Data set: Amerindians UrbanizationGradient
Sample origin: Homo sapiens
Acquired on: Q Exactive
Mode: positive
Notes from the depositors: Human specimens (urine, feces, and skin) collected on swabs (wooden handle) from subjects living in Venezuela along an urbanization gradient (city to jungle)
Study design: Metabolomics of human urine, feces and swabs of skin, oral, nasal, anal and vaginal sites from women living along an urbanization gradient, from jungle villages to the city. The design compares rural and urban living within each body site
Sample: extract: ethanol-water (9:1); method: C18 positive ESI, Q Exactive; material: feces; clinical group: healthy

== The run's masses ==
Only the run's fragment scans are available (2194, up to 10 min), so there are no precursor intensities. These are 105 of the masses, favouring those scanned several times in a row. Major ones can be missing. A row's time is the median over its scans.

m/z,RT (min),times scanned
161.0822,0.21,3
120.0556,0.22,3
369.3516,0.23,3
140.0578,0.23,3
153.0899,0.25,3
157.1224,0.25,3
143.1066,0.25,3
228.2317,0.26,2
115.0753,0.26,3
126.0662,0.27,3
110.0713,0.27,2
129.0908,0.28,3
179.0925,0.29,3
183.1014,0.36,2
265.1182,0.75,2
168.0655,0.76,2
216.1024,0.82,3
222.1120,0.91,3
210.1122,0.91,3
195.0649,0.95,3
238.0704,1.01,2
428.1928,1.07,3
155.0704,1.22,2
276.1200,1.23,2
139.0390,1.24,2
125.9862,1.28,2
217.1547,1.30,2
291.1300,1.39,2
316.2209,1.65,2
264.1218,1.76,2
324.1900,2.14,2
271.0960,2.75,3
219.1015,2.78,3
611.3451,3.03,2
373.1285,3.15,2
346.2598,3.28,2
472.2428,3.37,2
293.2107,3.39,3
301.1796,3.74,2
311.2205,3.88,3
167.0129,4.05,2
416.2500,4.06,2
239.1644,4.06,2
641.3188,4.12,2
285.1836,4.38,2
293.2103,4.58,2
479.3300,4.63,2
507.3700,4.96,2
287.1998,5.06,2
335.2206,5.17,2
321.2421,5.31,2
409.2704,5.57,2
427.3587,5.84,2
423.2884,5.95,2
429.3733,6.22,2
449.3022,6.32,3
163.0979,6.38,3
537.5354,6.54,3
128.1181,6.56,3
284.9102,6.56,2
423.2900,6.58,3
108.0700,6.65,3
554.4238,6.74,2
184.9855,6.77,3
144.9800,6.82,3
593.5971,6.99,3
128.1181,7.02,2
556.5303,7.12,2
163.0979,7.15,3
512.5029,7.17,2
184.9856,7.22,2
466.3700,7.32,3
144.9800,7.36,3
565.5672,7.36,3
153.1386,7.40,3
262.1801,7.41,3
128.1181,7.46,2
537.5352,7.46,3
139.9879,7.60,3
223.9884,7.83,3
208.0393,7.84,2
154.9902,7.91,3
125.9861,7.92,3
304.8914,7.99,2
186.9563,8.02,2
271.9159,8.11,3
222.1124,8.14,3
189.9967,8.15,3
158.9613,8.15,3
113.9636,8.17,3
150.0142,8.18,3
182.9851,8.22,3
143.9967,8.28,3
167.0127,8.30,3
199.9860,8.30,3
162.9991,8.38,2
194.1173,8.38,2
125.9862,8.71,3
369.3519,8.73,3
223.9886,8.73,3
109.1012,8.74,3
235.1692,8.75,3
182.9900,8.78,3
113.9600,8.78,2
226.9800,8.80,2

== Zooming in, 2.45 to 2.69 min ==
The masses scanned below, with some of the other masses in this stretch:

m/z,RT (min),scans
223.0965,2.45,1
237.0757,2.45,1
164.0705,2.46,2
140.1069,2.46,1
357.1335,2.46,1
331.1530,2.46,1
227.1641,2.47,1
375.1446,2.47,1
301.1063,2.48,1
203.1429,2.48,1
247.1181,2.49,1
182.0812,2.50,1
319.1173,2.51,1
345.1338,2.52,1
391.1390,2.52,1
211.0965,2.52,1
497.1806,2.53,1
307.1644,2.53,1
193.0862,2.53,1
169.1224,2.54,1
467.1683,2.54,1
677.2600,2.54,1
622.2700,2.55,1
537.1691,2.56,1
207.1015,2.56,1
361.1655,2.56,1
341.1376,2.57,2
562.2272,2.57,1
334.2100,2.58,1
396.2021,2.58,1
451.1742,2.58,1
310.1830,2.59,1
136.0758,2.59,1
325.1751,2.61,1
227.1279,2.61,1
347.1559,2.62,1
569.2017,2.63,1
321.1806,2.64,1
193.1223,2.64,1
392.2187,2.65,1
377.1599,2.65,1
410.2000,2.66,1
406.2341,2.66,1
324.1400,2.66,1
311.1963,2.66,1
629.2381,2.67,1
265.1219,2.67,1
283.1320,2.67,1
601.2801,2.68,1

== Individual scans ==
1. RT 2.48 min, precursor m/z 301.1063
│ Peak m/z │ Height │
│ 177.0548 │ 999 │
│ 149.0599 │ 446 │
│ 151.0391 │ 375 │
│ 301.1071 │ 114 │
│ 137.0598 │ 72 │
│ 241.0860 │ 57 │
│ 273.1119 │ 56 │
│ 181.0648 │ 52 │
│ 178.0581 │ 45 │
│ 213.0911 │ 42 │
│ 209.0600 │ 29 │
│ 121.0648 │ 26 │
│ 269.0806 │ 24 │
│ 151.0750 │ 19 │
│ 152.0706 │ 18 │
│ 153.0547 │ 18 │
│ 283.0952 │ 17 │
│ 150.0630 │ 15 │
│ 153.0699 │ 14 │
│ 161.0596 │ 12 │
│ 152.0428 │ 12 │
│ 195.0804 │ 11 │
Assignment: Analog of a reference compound (COc1ccc2c(c1)C(=O)CC(c1ccccc1)O2); mass difference +46.0055, +CH2O2. 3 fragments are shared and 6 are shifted. Ion C17H17O5+, neutral C17H16O5. Treat the relationship as a lead only.
Annotated peaks:
301.1071 C17H17O5+ (precursor)
283.0952 C17H15O4+ (loss of H2O)
269.0806 C16H13O4+ (loss of CH4O)
241.0860 C15H13O3+ (loss of C2H4O2)
213.0911 C14H13O2+ (loss of C3H4O3)
195.0804 C14H11O+
177.0548 C10H9O3+
153.0699 C12H9+
151.0391 C8H7O3+
149.0599 C9H9O2+
137.0598 C8H9O2+

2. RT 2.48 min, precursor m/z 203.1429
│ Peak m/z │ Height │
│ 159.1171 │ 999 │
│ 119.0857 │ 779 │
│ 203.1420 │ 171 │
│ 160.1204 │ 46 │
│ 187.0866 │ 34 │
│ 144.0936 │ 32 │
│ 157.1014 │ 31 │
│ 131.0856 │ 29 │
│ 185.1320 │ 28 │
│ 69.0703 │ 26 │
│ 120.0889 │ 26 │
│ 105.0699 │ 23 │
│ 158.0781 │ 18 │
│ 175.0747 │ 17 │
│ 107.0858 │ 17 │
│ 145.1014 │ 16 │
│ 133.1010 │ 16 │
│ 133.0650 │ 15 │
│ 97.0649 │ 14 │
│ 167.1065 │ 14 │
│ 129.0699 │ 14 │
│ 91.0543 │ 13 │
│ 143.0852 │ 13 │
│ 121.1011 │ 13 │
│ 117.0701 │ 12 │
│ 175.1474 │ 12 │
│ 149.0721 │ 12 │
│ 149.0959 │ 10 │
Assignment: Ion formula C14H19O+; adduct and structure open. Confidence 0.99.
Annotated peaks:
203.1420 C14H19O+ (precursor)
159.1171 C12H15+ (loss of C2H4O)
119.0857 C9H11+ (loss of C5H8O)

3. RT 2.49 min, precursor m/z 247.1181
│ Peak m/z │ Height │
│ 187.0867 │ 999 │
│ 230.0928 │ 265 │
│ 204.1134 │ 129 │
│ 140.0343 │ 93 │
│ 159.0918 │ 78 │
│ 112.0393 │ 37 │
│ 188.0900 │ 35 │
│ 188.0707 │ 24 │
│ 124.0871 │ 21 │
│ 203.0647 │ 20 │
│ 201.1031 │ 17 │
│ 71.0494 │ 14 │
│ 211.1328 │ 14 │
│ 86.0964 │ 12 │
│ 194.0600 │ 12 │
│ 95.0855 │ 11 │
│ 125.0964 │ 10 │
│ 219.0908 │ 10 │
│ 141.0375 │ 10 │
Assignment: Ion C12H15N4O2+, likely [M+H]+ of C12H14N4O2; structure open. Confidence 0.97.
Annotated peaks:
230.0928 C12H12N3O2+ (loss of NH3)
204.1134 C11H14N3O+ (loss of HNCO)
187.0867 C11H11N2O+ (loss of CH4N2O)
159.0918 C10H11N2+ (loss of C2H4N2O2)

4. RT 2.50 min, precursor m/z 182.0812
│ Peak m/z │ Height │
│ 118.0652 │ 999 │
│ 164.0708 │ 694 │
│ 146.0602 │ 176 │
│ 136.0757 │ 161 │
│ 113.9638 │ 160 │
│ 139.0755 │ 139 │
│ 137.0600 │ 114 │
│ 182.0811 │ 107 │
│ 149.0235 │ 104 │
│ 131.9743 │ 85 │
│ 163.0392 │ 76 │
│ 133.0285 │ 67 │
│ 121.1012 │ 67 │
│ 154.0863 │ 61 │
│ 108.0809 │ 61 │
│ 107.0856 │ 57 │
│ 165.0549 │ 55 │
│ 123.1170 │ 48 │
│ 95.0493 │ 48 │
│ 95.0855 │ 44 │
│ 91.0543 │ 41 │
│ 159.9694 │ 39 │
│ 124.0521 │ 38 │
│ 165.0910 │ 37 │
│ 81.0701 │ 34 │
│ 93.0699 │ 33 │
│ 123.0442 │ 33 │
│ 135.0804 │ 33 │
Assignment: Ion formula C9H12NO3+; adduct and structure open. Confidence 1.00.
Annotated peaks:
182.0811 C9H12NO3+ (precursor)
165.0549 C9H9O3+ (loss of NH3)
164.0708 C9H10NO2+ (loss of H2O)
154.0863 C8H12NO2+ (loss of CO)
146.0602 C9H8NO+ (loss of 2 H2O)
139.0755 C8H11O2+ (loss of HNCO)
137.0600 C8H9O2+ (loss of CH3NO)
136.0757 C8H10NO+ (loss of CH2O2)
133.0285 C8H5O2+
118.0652 C8H8N+ (loss of CH2O2 + H2O)
108.0809 C7H10N+ (loss of C2H2O3)
107.0856 C8H11+ (loss of CHNO3)
95.0855 C7H11+ (loss of C2HNO3)
95.0493 C6H7O+ (loss of C3H5NO2)
91.0543 C7H7+ (loss of C2H5NO3)

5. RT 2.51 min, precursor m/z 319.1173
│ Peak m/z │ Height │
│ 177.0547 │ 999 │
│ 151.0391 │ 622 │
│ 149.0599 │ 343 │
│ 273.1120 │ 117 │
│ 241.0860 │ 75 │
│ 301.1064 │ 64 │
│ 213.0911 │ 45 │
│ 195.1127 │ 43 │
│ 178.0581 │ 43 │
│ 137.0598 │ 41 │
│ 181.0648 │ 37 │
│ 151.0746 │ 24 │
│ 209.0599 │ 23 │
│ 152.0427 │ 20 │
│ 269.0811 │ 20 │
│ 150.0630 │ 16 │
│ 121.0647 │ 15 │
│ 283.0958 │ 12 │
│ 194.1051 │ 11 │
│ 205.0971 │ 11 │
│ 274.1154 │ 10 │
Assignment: Ion C17H19O6+, likely [M+H]+ of C17H18O6; structure open. Confidence 1.00.
Possible structures for C17H18O6 [M+H]+ (probability):
COc1cc(C(=O)C(CO)c2ccc(O)c(OC)c2)ccc1O: 41%
Erone, COc1cc(C(=O)C(CO)Oc2ccccc2OC)ccc1O: 18%
COc1ccc(C(=O)C(O)Cc2ccc(O)c(OC)c2)c(O)c1: 7%
COc1ccc(O)c(C(=O)C(CO)c2ccc(OC)c(O)c2)c1: 4%
not listed: 30%
Annotated peaks:
301.1064 C17H17O5+ (loss of H2O)
273.1120 C16H17O4+ (loss of CH2O2)
241.0860 C15H13O3+ (loss of C2H6O3)
213.0911 C14H13O2+
177.0547 C10H9O3+
151.0391 C8H7O3+
149.0599 C9H9O2+
137.0598 C8H9O2+

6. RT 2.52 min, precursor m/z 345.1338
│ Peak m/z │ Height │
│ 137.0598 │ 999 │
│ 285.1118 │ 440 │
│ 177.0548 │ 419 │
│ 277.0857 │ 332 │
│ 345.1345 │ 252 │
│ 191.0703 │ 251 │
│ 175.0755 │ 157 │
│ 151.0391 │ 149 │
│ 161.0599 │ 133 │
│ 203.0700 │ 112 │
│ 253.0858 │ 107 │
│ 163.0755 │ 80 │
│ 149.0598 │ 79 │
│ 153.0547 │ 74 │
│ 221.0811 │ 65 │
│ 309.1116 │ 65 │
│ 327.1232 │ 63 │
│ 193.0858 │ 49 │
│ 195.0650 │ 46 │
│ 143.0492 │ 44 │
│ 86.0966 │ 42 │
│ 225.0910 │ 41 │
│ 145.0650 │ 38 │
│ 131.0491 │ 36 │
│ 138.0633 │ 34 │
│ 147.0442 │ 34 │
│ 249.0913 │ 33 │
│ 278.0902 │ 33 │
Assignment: Ion formula C19H21O6+; adduct and structure open. Confidence 0.99.
Annotated peaks:
345.1345 C19H21O6+ (precursor)
327.1232 C19H19O5+ (loss of H2O)
309.1116 C19H17O4+ (loss of 2 H2O)
285.1118 C17H17O4+ (loss of C2H4O2)
277.0857 C18H13O3+
253.0858 C16H13O3+ (loss of C3H8O3)
225.0910 C15H13O2+
221.0811 C12H13O4+
203.0700 C12H11O3+
195.0650 C10H11O4+
193.0858 C11H13O3+
191.0703 C11H11O3+
177.0548 C10H9O3+
175.0755 C11H11O2+
163.0755 C10H11O2+
161.0599 C10H9O2+
153.0547 C8H9O3+
151.0391 C8H7O3+
149.0598 C9H9O2+
143.0492 C10H7O+
137.0598 C8H9O2+

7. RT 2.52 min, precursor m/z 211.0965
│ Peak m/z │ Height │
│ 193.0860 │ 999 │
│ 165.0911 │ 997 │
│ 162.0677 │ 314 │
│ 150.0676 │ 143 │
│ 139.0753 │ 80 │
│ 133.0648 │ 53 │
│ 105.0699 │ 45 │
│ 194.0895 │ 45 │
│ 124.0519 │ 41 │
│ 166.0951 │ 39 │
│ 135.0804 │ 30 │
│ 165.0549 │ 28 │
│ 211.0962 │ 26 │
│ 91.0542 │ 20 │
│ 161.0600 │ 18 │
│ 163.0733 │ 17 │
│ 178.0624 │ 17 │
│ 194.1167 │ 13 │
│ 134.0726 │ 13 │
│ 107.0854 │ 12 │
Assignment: Ion C11H15O4+, likely [M+H]+ of C11H14O4; structure open. Confidence 0.95.
Possible structures for C11H14O4 [M+H]+ (probability):
Methylxanthoxylin, COc1cc(OC)c(C(C)=O)c(O)c1C: 15%
Bancroftinone, COc1cc(O)c(C(C)=O)c(OC)c1C: 11%
Dehydromadisone, CCc1c(O)cc(OC)c(C(C)=O)c1O: 5%
not listed: 69%
Annotated peaks:
211.0962 C11H15O4+ (precursor)
193.0860 C11H13O3+ (loss of H2O)
165.0911 C10H13O2+ (loss of CH2O2)
162.0677 C10H10O2+•
150.0676 C9H10O2+•
139.0753 C8H11O2+ (loss of C3H4O2)
133.0648 C9H9O+ (loss of C2H6O3)
105.0699 C8H9+

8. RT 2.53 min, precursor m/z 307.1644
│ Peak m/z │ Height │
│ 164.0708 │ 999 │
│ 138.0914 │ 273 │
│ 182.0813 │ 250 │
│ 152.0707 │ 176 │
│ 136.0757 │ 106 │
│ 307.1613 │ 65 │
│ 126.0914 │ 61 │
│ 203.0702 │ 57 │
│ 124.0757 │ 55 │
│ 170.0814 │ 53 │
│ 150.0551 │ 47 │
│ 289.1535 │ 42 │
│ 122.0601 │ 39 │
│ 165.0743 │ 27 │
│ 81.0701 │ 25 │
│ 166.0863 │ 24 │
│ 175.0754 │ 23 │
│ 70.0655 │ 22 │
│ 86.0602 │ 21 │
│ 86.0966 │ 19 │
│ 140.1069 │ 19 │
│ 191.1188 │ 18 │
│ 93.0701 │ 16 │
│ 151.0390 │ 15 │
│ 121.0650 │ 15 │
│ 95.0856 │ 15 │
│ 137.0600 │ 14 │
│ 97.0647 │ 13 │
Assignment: Ion formula C16H23N2O4+; adduct and structure open. Confidence 0.99.
Annotated peaks:
289.1535 C16H21N2O3+ (loss of H2O)
203.0702 C12H11O3+
182.0813 C9H12NO3+
170.0814 C8H12NO3+
164.0708 C9H10NO2+
152.0707 C8H10NO2+
150.0551 C8H8NO2+
138.0914 C8H12NO+
136.0757 C8H10NO+
126.0914 C7H12NO+
124.0757 C7H10NO+

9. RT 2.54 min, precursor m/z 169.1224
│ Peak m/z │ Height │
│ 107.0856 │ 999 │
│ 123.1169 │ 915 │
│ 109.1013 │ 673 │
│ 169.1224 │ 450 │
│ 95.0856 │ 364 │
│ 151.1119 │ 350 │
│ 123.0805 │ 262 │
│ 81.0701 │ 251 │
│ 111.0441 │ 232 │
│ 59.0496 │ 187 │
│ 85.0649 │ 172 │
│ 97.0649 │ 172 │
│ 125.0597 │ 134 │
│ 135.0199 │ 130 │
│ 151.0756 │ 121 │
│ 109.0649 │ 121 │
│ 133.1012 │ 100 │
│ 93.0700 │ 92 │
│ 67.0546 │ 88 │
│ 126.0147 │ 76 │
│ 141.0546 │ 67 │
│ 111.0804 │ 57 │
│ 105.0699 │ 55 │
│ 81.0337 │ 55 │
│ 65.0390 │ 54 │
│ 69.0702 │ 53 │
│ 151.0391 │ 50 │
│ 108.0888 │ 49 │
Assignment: Ion C10H17O2+, likely [M+H]+ of C10H16O2; structure open. Confidence 0.89.
Possible structures for C10H16O2 [M+H]+ (probability):
diosphenol, CC1=C(O)C(=O)C(C(C)C)CC1: 10%
Geranic acid, CC(C)=CCCC(C)=CC(=O)O: 5%
Massoia lactone, CCCCCC1CC=CC(=O)O1: 4%
not listed: 81%
Annotated peaks:
169.1224 C10H17O2+ (precursor)
151.1119 C10H15O+ (loss of H2O)
133.1012 C10H13+ (loss of 2 H2O)
125.0597 C7H9O2+ (loss of C3H8)
123.1169 C9H15+ (loss of CH2O2)
123.0805 C8H11O+ (loss of C2H6O)
111.0804 C7H11O+ (loss of C3H6O)
111.0441 C6H7O2+ (loss of C4H10)
109.1013 C8H13+ (loss of C2H4O2)
109.0649 C7H9O+ (loss of C3H8O)
107.0856 C8H11+ (loss of C2H6O2)
105.0699 C8H9+
97.0649 C6H9O+ (loss of C4H8O)
95.0856 C7H11+ (loss of C3H6O2)
93.0700 C7H9+ (loss of C3H8O2)
85.0649 C5H9O+ (loss of C5H8O)
81.0701 C6H9+ (loss of C4H8O2)
81.0337 C5H5O+ (loss of C5H12O)
69.0702 C5H9+
67.0546 C5H7+
65.0390 C5H5+
59.0496 C3H7O+

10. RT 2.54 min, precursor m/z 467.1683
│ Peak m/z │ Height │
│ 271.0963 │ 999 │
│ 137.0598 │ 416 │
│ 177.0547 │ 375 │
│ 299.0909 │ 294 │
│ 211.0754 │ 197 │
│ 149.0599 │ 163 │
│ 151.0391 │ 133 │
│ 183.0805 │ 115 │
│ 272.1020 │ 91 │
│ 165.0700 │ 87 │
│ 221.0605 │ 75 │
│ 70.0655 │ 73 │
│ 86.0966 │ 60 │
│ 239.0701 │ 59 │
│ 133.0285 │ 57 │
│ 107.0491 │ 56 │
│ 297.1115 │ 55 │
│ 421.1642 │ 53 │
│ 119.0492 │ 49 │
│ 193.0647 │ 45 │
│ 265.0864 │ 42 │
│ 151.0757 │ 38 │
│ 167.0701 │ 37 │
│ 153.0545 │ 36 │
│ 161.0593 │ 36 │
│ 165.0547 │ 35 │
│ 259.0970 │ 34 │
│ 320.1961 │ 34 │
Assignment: By mass alone: 86.0966 C5H12N+, 70.0655 C4H8N+. Formula candidates: C18H31N2O10S+ 0.25; C21H27N2O10+ 0.18; C22H31N2O5S2+ 0.11.

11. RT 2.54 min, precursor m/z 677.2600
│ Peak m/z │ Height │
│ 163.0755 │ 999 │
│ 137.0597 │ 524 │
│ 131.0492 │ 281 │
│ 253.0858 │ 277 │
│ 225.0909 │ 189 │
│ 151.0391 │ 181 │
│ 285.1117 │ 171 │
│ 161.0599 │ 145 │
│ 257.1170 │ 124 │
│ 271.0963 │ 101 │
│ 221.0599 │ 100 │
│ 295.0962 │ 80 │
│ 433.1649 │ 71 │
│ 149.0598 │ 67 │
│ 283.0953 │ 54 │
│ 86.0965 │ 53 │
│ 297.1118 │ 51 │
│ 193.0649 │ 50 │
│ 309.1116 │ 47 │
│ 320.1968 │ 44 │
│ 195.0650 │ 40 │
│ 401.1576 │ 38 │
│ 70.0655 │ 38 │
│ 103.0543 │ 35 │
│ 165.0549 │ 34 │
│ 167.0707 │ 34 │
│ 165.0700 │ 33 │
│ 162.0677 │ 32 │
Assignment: By mass alone: 86.0965 C5H12N+. Formula candidates: C25H45N2O19+ 0.23; C37H41O12+ 0.20.

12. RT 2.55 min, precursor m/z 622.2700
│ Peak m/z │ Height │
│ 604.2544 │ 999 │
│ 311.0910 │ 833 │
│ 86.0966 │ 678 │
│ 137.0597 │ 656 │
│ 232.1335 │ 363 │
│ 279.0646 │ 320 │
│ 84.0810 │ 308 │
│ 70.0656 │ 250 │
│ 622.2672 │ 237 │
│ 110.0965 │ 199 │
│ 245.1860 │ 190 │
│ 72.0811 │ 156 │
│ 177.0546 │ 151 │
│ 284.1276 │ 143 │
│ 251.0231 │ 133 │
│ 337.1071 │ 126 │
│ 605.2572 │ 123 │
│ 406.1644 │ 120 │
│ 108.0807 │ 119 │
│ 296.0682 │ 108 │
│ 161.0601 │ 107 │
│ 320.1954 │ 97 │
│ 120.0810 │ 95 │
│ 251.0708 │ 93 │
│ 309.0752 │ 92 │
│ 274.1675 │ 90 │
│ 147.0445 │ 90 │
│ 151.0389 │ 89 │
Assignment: By mass alone: 120.0810 C8H10N+, 110.0965 C7H12N+, 108.0807 C7H10N+, 86.0966 C5H12N+, 84.0810 C5H10N+, 72.0811 C4H10N+, 70.0656 C4H8N+. Possible markers: 86.0966 (leucine or isoleucine immonium), 84.0810 (lysine or pipecolate immonium), 70.0656 (proline immonium).

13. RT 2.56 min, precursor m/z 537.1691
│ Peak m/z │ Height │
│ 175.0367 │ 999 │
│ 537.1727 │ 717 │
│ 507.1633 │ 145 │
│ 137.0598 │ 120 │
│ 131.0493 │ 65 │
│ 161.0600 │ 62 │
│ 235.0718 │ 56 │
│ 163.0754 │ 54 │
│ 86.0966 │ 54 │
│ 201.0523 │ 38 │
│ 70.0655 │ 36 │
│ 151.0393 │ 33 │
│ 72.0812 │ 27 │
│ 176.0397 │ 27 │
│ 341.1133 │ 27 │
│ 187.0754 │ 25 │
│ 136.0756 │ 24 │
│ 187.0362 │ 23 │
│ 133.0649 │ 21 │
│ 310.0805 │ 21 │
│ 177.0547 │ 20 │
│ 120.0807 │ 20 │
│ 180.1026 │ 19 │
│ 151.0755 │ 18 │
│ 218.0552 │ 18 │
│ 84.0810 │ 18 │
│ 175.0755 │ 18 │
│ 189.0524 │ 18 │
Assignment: Ion C27H30NaO10+, likely [M+Na]+ of C27H30O10; structure open. Confidence 0.85.
Possible structures for C27H30O10 [M+Na]+ (probability):
COc1cc(C(CO)C(=O)c2ccc(OC(CO)C(O)c3ccc(O)c(OC)c3)c(OC)c2)ccc1O: 42%
not listed: 58%
Annotated peaks:
537.1727 C27H30NaO10+ (precursor)
507.1633 C26H28NaO9+ (loss of CH2O)
235.0718 C14H12NaO2+
175.0367 C8H8NaO3+
163.0754 C10H11O2+
161.0600 C10H9O2+
137.0598 C8H9O2+
131.0493 C9H7O+

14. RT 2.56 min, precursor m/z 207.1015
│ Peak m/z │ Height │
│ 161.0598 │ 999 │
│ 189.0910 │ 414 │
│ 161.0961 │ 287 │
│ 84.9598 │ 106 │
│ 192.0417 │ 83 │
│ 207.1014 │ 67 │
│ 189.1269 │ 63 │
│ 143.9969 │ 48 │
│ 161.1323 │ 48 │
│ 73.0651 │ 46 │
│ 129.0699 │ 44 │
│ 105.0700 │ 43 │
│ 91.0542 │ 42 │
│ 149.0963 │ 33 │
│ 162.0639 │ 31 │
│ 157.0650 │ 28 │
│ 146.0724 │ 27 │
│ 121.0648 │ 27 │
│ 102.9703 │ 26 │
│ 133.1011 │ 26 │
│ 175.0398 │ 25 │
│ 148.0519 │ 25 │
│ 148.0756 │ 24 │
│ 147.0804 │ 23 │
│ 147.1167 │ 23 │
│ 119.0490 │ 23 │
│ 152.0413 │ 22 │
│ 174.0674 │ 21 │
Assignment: Ion formula C12H15O3+; adduct and structure open. Confidence 1.00. Likely class: Benzofurans.
Annotated peaks:
207.1014 C12H15O3+ (precursor)
189.0910 C12H13O2+ (loss of H2O)
161.0961 C11H13O+ (loss of CH2O2)
161.0598 C10H9O2+ (loss of C2H6O)
129.0699 C10H9+ (loss of C2H6O3)
105.0700 C8H9+
91.0542 C7H7+
73.0651 C4H9O+

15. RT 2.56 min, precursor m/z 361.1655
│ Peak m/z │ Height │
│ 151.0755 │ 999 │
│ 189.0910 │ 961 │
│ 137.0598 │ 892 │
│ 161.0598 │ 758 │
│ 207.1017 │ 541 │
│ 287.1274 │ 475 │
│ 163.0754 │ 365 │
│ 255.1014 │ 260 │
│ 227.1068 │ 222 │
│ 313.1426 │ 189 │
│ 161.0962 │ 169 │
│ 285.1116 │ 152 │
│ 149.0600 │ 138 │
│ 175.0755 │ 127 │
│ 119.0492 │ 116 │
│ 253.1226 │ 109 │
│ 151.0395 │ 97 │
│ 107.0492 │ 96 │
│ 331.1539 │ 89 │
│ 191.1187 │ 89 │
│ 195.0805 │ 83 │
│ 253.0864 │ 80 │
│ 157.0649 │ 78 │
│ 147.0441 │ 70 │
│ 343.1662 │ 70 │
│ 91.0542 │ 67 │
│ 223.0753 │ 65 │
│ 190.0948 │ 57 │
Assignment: Ion formula C20H25O6+; adduct and structure open. Confidence 1.00.
Annotated peaks:
331.1539 C19H23O5+ (loss of CH2O)
313.1426 C19H21O4+ (loss of CH4O2)
287.1274 C17H19O4+ (loss of C3H6O2)
285.1116 C17H17O4+ (loss of C3H8O2)
255.1014 C16H15O3+
253.1226 C17H17O2+
227.1068 C15H15O2+
207.1017 C12H15O3+
195.0805 C14H11O+
189.0910 C12H13O2+
175.0755 C11H11O2+
163.0754 C10H11O2+
161.0962 C11H13O+
161.0598 C10H9O2+
157.0649 C11H9O+
151.0755 C9H11O2+
151.0395 C8H7O3+
149.0600 C9H9O2+
147.0441 C9H7O2+
137.0598 C8H9O2+
119.0492 C8H7O+
107.0492 C7H7O+
91.0542 C7H7+

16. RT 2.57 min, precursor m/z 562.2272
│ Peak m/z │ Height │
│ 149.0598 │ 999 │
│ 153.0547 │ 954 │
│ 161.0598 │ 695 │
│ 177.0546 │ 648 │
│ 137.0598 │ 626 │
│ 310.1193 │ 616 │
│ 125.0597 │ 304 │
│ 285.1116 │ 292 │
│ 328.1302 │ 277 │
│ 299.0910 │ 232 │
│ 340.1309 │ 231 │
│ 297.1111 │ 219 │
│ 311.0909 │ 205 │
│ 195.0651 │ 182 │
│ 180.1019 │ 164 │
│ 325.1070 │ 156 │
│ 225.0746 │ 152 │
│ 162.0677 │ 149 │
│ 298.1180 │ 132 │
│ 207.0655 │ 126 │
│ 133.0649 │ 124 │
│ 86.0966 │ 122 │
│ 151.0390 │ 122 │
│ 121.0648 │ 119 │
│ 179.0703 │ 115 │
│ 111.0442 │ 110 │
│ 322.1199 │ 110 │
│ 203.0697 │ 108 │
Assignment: Ion C28H36NO11+, likely [M+NH4]+ of C28H32O11; structure open. Confidence 1.00.
Annotated peaks:
340.1309 C20H20O5+•
328.1302 C19H20O5+•
325.1070 C19H17O5+
322.1199 C20H18O4+•
311.0909 C18H15O5+
310.1193 C19H18O4+•
299.0910 C17H15O5+
297.1111 C18H17O4+
285.1116 C17H17O4+
225.0746 C11H13O5+
207.0655 C11H11O4+
203.0697 C12H11O3+
195.0651 C10H11O4+
180.1019 C10H14NO2+
179.0703 C10H11O3+
177.0546 C10H9O3+
162.0677 C10H10O2+•
161.0598 C10H9O2+
153.0547 C8H9O3+
151.0390 C8H7O3+
149.0598 C9H9O2+
137.0598 C8H9O2+
133.0649 C9H9O+
125.0597 C7H9O2+
121.0648 C8H9O+
111.0442 C6H7O2+

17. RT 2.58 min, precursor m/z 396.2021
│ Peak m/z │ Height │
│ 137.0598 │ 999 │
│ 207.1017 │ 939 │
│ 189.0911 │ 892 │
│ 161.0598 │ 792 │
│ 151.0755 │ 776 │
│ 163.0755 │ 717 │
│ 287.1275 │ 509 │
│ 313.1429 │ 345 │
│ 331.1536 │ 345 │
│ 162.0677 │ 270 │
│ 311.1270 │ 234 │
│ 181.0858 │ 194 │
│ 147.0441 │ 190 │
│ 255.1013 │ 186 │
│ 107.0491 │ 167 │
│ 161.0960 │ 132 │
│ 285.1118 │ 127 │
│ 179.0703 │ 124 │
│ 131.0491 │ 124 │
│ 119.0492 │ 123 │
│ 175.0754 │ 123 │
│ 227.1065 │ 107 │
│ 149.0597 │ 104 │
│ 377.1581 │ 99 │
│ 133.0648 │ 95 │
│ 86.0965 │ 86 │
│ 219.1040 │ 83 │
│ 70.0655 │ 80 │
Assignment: Likely 4,7,9,9'-Tetrahydroxy-3,3'-dimethoxy-8-O-4'-neolignan, COc1cc(C(O)C(CO)Oc2ccc(CCCO)cc2OC)ccc1O (C20H26O7, [M+NH4]+). Confidence 0.72.
Possible structures for C20H26O7 [M+NH4]+ (probability):
4,7,9,9'-Tetrahydroxy-3,3'-dimethoxy-8-O-4'-neolignan, COc1cc(C(O)C(CO)Oc2ccc(CCCO)cc2OC)ccc1O: 72%
not listed: 28%
Annotated peaks:
331.1536 C19H23O5+
313.1429 C19H21O4+
311.1270 C19H19O4+
287.1275 C17H19O4+
285.1118 C17H17O4+
207.1017 C12H15O3+
189.0911 C12H13O2+
181.0858 C10H13O3+ (piece *Oc1ccc(CCCO)cc1OC)
179.0703 C10H11O3+
175.0754 C11H11O2+
163.0755 C10H11O2+
162.0677 C10H10O2+•
161.0960 C11H13O+
161.0598 C10H9O2+
151.0755 C9H11O2+
149.0597 C9H9O2+
147.0441 C9H7O2+
137.0598 C8H9O2+
133.0648 C9H9O+
131.0491 C9H7O+
119.0492 C8H7O+
107.0491 C7H7O+ hydroxybenzyl

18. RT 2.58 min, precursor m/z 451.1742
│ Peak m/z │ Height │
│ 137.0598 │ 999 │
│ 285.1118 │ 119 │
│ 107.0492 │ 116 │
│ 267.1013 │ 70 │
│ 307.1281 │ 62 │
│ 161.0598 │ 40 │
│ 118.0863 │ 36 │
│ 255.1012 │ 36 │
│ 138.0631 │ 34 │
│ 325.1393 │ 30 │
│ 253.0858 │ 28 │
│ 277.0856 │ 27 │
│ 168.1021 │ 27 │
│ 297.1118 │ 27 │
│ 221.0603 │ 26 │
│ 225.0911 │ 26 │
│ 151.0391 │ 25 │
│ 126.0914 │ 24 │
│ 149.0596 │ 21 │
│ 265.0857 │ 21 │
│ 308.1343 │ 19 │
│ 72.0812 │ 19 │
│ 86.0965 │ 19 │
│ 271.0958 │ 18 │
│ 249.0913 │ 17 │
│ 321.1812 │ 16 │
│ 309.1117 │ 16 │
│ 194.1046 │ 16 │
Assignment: Ion C26H27O7+, likely [M+H]+ of C26H26O7; structure open. Confidence 0.83.
Possible structures for C26H26O7 [M+H]+ (probability):
COc1cc(C2Oc3cc(OCCO)c4c(c3CC2O)CCc2cc(O)ccc2-4)ccc1O: 50%
not listed: 50%
Annotated peaks:
285.1118 C17H17O4+
267.1013 C17H15O3+
161.0598 C10H9O2+
137.0598 C8H9O2+
107.0492 C7H7O+

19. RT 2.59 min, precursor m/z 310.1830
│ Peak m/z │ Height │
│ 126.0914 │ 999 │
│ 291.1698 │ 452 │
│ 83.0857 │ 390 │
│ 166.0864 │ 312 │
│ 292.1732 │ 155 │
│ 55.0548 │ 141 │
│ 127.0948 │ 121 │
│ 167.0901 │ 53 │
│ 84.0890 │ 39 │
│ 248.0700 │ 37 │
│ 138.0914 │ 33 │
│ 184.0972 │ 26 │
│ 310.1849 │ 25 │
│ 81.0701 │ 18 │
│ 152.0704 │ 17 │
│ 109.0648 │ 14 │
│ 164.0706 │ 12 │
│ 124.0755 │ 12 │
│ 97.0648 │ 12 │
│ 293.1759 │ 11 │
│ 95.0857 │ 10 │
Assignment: By mass alone: 83.0857 C6H11+, 55.0548 C4H7+.

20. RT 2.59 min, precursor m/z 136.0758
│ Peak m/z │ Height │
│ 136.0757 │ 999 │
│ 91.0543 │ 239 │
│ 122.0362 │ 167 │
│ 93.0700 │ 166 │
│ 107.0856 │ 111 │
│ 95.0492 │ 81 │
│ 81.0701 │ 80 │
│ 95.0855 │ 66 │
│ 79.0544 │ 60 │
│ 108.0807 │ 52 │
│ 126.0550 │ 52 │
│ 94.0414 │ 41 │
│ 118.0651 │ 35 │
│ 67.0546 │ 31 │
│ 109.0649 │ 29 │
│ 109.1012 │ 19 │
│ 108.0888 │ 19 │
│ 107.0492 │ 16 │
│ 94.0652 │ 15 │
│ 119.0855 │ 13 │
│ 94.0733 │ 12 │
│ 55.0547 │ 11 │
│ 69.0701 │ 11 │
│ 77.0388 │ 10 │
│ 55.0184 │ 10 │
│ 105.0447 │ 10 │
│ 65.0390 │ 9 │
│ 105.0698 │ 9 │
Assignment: Ion formula C8H10NO+; adduct and structure open. Confidence 1.00.
Annotated peaks:
136.0757 C8H10NO+ (precursor)
118.0651 C8H8N+ (loss of H2O)
109.0649 C7H9O+ (loss of HCN)
108.0807 C7H10N+ (loss of CO)
107.0492 C7H7O+ (loss of CH3N)
95.0492 C6H7O+ (loss of C2H3N)
94.0652 C6H8N+ (loss of C2H2O)
94.0414 C6H6O+•
93.0700 C7H9+ (loss of HNCO)
91.0543 C7H7+ (loss of CH3NO)
81.0701 C6H9+ (loss of C2HNO)
79.0544 C6H7+ (loss of C2H3NO)
77.0388 C6H5+ (loss of C2H5NO)
69.0701 C5H9+ (loss of C3HNO)
67.0546 C5H7+ (loss of C3H3NO)
55.0547 C4H7+ (loss of C4H3NO)
55.0184 C3H3O+ (loss of C5H7N)

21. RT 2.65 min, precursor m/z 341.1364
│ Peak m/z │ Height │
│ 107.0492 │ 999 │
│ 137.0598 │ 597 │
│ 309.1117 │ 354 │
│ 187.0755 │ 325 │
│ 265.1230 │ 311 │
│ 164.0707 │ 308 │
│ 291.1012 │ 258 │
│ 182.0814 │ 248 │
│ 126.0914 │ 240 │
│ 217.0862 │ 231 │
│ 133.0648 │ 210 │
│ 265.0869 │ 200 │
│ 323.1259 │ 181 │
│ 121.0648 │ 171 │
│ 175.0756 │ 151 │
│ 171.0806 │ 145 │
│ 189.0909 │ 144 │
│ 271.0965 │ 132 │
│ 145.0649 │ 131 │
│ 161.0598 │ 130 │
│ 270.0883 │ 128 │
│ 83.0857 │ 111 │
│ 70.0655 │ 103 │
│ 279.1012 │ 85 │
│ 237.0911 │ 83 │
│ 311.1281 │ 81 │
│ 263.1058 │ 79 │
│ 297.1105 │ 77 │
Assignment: Mass differences fit H2O to 323.1259, CH4O to 309.1117. By mass alone: 83.0857 C6H11+, 70.0655 C4H8N+.

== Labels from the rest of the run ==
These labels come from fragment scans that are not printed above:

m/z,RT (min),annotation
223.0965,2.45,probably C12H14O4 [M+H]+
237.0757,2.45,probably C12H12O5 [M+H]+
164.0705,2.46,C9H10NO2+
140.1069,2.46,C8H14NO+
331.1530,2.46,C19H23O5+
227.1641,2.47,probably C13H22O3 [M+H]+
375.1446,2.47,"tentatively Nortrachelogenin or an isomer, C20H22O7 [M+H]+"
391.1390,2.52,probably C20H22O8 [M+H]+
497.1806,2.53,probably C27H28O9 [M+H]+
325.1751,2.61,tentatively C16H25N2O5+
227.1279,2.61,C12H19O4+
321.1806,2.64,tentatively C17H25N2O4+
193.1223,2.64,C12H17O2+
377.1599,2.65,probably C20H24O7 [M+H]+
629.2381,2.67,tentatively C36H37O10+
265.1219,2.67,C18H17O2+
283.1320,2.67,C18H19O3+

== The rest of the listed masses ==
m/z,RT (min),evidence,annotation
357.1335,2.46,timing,probably [M+H-H2O]+ of the molecule that gives 375.1446 (tentatively Nortrachelogenin or an isomer)
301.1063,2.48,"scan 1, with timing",probably [M+H-H2O]+ of the molecule that gives 319.1173 (C17H18O6)
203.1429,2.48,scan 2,C14H19O+
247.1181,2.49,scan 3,probably C12H14N4O2 [M+H]+
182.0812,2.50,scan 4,C9H12NO3+
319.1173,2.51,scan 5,probably C17H18O6 [M+H]+
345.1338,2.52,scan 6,C19H21O6+
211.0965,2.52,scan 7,probably C11H14O4 [M+H]+
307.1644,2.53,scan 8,C16H23N2O4+
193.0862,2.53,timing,probably [M+H-H2O]+ of the molecule that gives 211.0965 (C11H14O4)
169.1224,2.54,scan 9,probably C10H16O2 [M+H]+
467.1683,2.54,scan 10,no label
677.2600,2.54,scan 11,no label
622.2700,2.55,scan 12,no label
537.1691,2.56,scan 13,probably C27H30O10 [M+Na]+
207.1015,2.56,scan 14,C12H15O3+
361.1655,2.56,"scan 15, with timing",probably [M+H-H2O]+ of the molecule that gives 396.2021 (C20H26O7)
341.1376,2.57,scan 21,no label
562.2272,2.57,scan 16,probably C28H32O11 [M+NH4]+
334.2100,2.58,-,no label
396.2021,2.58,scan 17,"likely 4,7,9,9'-Tetrahydroxy-3,3'-dimethoxy-8-O-4'-neolignan, C20H26O7 [M+NH4]+"
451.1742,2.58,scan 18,probably C26H26O7 [M+H]+
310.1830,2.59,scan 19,no label
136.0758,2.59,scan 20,C8H10NO+
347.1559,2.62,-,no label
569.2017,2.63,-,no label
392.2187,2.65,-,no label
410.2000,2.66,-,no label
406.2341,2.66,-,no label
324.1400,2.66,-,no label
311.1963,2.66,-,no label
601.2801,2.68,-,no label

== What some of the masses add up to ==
- At 2.47 min, 2 masses probably come from one molecule, tentatively Nortrachelogenin or an isomer (C20H22O7): 375.1446 [M+H]+ and 357.1335 [M+H-H2O]+.
- At 2.51 min, 2 masses probably come from one molecule, C17H18O6: 319.1173 [M+H]+ and 301.1063 [M+H-H2O]+.
- At 2.52 min, 2 masses probably come from one molecule, C11H14O4: 211.0965 [M+H]+ and 193.0862 [M+H-H2O]+.
- At 2.58 min, 2 masses probably come from one molecule, likely 4,7,9,9'-Tetrahydroxy-3,3'-dimethoxy-8-O-4'-neolignan (C20H26O7): 396.2021 [M+NH4]+ and 361.1655 [M+H-H2O]+.